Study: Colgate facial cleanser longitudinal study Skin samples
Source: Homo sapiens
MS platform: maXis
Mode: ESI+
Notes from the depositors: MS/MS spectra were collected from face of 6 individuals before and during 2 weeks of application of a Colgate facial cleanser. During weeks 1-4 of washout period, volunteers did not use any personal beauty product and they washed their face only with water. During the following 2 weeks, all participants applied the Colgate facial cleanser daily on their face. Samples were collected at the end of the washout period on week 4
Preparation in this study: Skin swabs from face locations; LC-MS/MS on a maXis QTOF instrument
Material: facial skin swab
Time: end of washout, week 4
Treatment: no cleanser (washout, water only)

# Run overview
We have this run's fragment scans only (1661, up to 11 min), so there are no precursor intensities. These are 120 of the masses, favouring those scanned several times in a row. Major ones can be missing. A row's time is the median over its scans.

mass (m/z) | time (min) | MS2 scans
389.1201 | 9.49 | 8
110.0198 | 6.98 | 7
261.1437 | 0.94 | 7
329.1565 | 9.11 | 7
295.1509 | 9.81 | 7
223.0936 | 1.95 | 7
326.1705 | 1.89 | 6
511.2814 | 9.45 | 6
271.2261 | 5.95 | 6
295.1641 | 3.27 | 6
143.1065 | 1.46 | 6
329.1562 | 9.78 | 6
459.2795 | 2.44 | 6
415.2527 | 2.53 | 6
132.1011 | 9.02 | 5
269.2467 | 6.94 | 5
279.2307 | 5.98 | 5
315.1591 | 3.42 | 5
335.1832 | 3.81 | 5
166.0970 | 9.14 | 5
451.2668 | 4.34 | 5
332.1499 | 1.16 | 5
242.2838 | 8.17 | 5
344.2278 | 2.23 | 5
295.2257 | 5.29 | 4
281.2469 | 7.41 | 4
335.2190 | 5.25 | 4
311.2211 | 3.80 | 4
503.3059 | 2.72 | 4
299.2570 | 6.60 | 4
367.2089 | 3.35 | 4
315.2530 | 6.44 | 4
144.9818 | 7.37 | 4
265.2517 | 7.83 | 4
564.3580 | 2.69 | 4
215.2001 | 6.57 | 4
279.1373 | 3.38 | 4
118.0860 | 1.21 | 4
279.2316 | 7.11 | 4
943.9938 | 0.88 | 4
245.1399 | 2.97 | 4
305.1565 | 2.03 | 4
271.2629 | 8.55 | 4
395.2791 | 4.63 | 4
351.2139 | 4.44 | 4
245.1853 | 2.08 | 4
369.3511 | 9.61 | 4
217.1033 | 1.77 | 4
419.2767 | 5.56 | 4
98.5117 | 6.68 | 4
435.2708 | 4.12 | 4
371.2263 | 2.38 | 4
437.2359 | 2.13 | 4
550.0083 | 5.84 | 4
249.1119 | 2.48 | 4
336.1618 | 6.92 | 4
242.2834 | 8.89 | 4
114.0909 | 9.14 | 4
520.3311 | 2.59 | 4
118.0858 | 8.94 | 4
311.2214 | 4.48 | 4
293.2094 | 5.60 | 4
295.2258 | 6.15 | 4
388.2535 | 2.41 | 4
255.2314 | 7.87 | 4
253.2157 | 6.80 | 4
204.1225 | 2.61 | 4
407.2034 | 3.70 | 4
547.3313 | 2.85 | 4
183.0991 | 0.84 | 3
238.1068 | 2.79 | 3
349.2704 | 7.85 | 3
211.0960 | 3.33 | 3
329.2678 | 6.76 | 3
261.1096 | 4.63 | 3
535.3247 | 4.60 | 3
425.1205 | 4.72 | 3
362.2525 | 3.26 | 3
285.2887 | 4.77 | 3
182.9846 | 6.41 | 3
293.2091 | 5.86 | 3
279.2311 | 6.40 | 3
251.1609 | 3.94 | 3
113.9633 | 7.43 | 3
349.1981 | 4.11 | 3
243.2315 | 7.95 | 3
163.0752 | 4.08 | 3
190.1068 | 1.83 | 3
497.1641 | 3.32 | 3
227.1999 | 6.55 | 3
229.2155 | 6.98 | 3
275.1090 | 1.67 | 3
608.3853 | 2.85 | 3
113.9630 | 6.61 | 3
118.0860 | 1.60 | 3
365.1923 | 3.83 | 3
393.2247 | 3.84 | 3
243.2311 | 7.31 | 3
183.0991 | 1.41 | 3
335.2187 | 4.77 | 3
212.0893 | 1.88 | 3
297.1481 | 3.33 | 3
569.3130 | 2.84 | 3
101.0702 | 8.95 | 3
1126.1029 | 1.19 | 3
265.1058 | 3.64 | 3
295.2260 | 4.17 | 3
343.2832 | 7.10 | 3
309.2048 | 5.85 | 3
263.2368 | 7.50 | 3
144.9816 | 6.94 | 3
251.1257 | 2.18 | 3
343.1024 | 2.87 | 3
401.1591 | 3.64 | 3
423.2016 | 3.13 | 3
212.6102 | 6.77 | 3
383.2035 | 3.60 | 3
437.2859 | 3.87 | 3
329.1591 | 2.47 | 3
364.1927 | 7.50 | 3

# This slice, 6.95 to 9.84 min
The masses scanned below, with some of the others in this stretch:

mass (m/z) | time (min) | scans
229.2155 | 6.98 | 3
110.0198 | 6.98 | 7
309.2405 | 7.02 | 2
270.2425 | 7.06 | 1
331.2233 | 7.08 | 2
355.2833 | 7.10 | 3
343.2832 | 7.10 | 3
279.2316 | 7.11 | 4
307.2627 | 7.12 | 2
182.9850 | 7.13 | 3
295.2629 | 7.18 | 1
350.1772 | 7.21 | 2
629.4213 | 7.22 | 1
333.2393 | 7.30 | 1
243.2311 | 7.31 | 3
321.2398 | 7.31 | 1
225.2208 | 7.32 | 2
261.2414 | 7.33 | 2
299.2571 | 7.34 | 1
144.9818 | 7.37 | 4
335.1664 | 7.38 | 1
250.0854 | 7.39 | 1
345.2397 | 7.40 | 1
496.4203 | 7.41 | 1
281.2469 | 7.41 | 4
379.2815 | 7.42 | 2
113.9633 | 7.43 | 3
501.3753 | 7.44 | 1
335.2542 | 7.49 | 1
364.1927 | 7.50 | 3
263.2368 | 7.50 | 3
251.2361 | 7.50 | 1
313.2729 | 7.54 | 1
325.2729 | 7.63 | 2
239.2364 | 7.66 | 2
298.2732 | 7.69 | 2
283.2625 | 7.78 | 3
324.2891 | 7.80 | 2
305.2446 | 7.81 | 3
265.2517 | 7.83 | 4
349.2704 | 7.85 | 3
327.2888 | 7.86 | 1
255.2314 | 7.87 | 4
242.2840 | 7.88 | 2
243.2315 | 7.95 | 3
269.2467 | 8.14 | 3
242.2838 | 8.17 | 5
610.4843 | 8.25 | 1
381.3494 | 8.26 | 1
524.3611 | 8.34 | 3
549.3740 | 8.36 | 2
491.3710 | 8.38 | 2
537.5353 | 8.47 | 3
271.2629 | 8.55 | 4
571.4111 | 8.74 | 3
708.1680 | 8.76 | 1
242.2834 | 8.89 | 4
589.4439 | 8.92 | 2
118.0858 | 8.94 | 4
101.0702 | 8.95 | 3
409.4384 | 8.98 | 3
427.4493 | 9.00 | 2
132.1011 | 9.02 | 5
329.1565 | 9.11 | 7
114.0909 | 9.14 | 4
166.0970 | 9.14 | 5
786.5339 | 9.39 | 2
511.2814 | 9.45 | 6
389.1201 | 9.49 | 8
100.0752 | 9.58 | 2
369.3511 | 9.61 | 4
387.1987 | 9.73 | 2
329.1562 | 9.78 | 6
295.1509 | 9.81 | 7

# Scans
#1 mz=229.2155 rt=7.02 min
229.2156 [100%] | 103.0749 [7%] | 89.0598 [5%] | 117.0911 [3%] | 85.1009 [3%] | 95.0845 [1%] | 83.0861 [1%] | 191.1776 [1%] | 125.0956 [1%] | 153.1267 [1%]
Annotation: Level 3: C14H28O2 | [M+H]+ | FA 14:0 or isomer. Belongs to fatty acid.
Peak assignments:
  83.0861 = C6H11+
  85.1009 = C6H13+
  95.0845 = C7H11+
  103.0749 = C5H11O2+
  117.0911 = C6H13O2+
  125.0956 = C8H13O+
  229.2156 = C14H29O2+ precursor

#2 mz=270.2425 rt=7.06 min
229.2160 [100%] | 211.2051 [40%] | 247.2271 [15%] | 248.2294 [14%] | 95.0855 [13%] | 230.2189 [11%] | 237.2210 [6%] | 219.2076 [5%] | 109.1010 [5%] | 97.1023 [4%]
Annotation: The ion is C16H32NO2+.
Peak assignments:
  95.0855 = C7H11+
  97.1023 = C7H13+
  109.1010 = C8H13+
  211.2051 = C14H27O+ (loss of C2H5NO)
  229.2160 = C14H29O2+ (loss of C2H3N)

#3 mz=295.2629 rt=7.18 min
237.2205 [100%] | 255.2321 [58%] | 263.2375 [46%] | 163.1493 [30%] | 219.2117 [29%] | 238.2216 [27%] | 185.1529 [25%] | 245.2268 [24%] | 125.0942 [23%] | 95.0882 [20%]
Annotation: The ion is C19H35O2+.
Peak assignments:
  163.1493 = C12H19+
  185.1529 = C11H21O2+
  219.2117 = C16H27+ (loss of C3H8O2)
  237.2205 = C16H29O+ (loss of C3H6O)
  245.2268 = C18H29+
  255.2321 = C16H31O2+ (loss of C3H4)
  263.2375 = C18H31O+ (loss of CH4O)

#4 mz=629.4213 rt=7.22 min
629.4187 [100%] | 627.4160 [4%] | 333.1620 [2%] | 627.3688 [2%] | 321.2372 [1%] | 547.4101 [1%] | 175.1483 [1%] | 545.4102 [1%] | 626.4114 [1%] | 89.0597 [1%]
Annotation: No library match. No formula scored well. Fragments with one fitting formula: 89.0597 C4H9O2+. Often a marker: 89.0597 (polyethylene glycol unit); isomers are possible.

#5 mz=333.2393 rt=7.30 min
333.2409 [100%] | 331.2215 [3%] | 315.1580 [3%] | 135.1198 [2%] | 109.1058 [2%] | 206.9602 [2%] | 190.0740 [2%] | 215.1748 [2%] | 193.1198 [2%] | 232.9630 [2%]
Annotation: The ion is C19H34NaO3+. Another ion of the same compound would help confirm this.

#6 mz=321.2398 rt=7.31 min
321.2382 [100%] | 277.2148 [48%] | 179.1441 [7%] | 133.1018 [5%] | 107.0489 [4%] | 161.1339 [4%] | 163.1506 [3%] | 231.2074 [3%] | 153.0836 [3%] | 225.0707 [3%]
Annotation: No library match. Candidate ion formulas, none certain: C20H33O3+, score 0.32.

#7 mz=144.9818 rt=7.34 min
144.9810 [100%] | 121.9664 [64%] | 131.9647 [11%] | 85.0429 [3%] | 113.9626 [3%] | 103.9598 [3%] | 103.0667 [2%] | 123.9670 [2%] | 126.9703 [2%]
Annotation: Likely inorganic or metal-containing ion.

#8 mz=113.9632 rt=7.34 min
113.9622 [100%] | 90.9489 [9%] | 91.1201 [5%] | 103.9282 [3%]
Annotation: Likely inorganic or metal-containing ion. A better scan would help confirm this.

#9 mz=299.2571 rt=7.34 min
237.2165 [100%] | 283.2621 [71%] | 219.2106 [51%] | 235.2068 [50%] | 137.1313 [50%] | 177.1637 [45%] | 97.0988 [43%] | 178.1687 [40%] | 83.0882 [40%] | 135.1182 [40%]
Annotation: The ion is C18H35O3+. Much of the strong signal is not assigned to this ion.

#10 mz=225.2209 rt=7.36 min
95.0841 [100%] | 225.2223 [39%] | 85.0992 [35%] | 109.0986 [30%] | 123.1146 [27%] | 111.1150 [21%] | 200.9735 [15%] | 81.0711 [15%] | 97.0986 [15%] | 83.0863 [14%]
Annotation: The ion is C15H29O+. A better scan would help confirm this. Much of the strong signal is not assigned to this ion.

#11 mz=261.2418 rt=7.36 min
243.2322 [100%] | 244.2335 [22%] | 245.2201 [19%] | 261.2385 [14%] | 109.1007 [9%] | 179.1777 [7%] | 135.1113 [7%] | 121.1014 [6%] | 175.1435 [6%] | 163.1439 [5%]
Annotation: Ion formula probably C15H33O3+. A better scan would help confirm this.
Peak assignments:
  109.1007 = C8H13+
  121.1014 = C9H13+
  243.2322 = C15H31O2+ (loss of H2O)

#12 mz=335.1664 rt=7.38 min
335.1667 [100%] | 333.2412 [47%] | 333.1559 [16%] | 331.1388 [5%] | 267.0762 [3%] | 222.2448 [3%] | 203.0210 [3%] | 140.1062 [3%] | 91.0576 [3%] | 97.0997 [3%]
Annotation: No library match. No formula scored well. Fragments with one fitting formula: 97.0997 C7H13+.

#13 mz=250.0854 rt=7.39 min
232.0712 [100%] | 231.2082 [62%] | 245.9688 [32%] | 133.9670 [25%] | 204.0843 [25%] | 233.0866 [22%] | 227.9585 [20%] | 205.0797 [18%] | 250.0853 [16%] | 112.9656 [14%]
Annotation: Ion formula probably C16H12NO2+. A better scan would help confirm this. Much of the strong signal is not assigned to this ion.

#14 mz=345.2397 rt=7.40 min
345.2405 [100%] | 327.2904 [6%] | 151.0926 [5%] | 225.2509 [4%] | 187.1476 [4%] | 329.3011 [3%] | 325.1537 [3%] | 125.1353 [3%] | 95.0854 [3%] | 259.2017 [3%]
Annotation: The ion is C20H34NaO3+. Another ion of the same compound would help confirm this.

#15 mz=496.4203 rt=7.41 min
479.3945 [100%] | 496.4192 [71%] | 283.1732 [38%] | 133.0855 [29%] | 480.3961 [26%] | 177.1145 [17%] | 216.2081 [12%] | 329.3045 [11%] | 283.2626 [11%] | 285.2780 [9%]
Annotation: C26H58NO7+; most likely C26H54O7 as [M+NH4]+. No structure assigned. A better scan would help confirm this.
Chance of each structure for C26H54O7 [M+NH4]+:
  3,6,9,12,15,18-Hexaoxadotriacontan-1-ol, CCCCCCCCCCCCCCOCCOCCOCCOCCOCCOCCO (24%)
  something else (76%)
Peak assignments:
  283.1732 = C12H27O7+
  479.3945 = C26H55O7+ (loss of NH3)
  496.4192 = C26H58NO7+ precursor

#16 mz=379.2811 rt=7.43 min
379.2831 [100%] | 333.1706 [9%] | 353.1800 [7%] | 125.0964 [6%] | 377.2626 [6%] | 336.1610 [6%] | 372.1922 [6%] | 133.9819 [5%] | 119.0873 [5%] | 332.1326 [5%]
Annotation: The ion is C21H40NaO4+. Another ion of the same compound would help confirm this.

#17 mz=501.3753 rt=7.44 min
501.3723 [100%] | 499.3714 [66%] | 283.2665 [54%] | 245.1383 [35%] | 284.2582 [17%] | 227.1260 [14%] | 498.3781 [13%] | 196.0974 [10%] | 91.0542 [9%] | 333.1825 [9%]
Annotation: Elutes with scan 15, and together they fit one molecule, C26H54O7, as [M+NH4]+ there and [M+Na]+ here. The ion is then C26H54NaO7+.

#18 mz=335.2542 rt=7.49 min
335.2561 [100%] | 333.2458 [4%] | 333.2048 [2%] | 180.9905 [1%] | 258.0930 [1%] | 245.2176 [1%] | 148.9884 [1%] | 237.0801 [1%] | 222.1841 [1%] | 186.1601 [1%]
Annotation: Ion formula probably C19H36NaO3+. Another ion of the same compound would help confirm this.

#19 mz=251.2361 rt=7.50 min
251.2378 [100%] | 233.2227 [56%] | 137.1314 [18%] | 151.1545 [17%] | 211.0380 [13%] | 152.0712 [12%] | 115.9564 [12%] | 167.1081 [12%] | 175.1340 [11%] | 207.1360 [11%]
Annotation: The ion is C17H31O+. A better scan would help confirm this.

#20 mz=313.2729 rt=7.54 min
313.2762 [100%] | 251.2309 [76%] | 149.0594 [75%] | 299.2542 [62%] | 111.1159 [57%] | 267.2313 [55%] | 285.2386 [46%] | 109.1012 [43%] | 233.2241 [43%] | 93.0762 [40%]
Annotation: Ion formula probably C19H37O3+. Much of the strong signal is not assigned to this ion.

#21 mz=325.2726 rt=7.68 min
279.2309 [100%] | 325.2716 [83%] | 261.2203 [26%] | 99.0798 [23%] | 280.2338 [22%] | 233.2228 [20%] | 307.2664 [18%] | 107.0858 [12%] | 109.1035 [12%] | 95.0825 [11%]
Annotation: The ion is C20H37O3+.
Peak assignments:
  99.0798 = C6H11O+
  107.0858 = C8H11+
  261.2203 = C18H29O+
  279.2309 = C18H31O2+ (loss of C2H6O)
  325.2716 = C20H37O3+ precursor

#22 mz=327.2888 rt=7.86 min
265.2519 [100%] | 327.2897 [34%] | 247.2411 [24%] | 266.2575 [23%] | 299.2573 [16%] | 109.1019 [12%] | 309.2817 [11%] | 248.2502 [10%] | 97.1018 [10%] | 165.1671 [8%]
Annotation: The ion is C20H39O3+. Likely class: Fatty Acyls.
Peak assignments:
  97.1018 = C7H13+
  109.1019 = C8H13+
  247.2411 = C18H31+
  265.2519 = C18H33O+ (loss of C2H6O2)
  299.2573 = C18H35O3+ (loss of C2H4)
  327.2897 = C20H39O3+ precursor

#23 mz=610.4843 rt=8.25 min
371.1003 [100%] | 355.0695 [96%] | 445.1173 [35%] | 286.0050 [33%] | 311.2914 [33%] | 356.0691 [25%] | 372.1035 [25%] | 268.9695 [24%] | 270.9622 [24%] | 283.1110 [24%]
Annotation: Ion formula probably C32H68NO9+. A better scan would help confirm this. Much of the strong signal is not assigned to this ion.

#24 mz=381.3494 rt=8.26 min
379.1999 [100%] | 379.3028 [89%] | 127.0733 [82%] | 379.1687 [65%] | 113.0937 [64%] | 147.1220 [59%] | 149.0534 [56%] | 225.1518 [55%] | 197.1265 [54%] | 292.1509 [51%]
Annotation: Ion formula probably C28H45+. A better scan would help confirm this. Much of the strong signal is not assigned to this ion.

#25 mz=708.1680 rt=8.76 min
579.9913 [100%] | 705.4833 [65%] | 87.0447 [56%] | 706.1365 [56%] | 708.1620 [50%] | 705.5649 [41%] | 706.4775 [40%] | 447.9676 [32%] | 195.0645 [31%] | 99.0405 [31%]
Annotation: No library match. No formula scored well. Fragments with one fitting formula: 87.0447 C4H7O2+.

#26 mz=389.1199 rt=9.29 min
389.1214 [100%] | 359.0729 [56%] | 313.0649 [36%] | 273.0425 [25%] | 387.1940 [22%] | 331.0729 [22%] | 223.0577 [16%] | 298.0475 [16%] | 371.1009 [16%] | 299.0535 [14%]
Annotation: Ion formula probably C20H21O8+. A better scan would help confirm this.

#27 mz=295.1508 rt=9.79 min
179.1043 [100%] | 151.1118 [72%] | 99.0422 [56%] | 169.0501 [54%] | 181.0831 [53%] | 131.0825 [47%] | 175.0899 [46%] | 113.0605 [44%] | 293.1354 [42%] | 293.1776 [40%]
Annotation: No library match. No formula scored well. Fragments with one fitting formula: 113.0605 C6H9O2+.

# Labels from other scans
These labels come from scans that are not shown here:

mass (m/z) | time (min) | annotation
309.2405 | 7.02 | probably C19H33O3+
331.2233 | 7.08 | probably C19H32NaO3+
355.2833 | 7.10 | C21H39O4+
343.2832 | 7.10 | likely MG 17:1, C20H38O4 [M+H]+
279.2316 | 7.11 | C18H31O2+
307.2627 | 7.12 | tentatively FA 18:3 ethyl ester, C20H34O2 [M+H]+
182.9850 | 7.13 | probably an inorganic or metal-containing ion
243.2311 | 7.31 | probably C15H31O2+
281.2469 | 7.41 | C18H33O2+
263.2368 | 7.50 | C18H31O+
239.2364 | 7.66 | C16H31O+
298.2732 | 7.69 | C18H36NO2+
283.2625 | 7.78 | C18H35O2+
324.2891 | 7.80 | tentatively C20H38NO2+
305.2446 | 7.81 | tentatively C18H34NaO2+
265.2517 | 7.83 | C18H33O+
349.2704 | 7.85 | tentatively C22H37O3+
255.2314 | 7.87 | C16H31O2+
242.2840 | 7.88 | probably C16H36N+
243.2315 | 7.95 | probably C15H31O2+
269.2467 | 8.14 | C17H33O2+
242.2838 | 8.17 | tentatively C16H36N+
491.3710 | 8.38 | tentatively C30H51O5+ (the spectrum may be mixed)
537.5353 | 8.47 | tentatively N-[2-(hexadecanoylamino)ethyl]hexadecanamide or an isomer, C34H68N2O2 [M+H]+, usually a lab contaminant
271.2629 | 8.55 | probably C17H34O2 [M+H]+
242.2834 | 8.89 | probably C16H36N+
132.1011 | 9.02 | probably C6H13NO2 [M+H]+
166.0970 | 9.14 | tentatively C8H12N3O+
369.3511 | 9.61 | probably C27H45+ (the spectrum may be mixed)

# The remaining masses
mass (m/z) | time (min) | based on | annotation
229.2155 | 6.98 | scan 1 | tentatively FA 14:0 or an isomer, C14H28O2 [M+H]+
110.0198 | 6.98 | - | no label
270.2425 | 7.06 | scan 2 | C16H32NO2+
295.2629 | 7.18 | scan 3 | C19H35O2+
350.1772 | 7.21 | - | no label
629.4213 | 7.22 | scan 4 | no label
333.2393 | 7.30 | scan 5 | probably C19H34NaO3+
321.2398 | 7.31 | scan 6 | no label
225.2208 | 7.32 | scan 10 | probably C15H29O+ (the spectrum may be mixed)
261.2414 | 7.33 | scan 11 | tentatively C15H33O3+
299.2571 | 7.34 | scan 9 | probably C18H35O3+ (the spectrum may be mixed)
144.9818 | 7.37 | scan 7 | probably an inorganic or metal-containing ion
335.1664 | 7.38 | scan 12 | no label
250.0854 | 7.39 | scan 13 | tentatively C16H12NO2+ (the spectrum may be mixed)
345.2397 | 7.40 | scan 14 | probably C20H34NaO3+
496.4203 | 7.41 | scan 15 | probably C26H54O7 [M+NH4]+
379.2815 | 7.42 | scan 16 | probably C21H40NaO4+
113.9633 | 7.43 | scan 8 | probably an inorganic or metal-containing ion
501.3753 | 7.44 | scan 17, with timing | probably [M+Na]+ of the molecule that gives 496.4203 (C26H54O7)
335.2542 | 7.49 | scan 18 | tentatively C19H36NaO3+
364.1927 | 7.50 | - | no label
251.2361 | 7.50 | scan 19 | probably C17H31O+
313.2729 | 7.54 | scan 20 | tentatively C19H37O3+ (the spectrum may be mixed)
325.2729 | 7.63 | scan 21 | C20H37O3+
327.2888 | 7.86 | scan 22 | C20H39O3+
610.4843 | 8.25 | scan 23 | tentatively C32H68NO9+ (the spectrum may be mixed)
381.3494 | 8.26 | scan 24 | tentatively C28H45+ (the spectrum may be mixed)
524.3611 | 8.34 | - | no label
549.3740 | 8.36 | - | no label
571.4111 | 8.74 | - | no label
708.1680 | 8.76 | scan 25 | no label
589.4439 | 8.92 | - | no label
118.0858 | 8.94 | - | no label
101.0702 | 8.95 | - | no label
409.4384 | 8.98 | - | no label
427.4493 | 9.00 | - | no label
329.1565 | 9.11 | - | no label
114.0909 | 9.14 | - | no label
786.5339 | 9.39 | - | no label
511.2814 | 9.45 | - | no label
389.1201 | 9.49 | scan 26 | tentatively C20H21O8+
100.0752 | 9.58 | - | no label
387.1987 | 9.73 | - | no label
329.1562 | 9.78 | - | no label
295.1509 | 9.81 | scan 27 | no label

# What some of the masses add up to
- At 7.41 min, 2 masses probably come from one molecule, C26H54O7: 496.4203 [M+NH4]+ and 501.3753 [M+Na]+.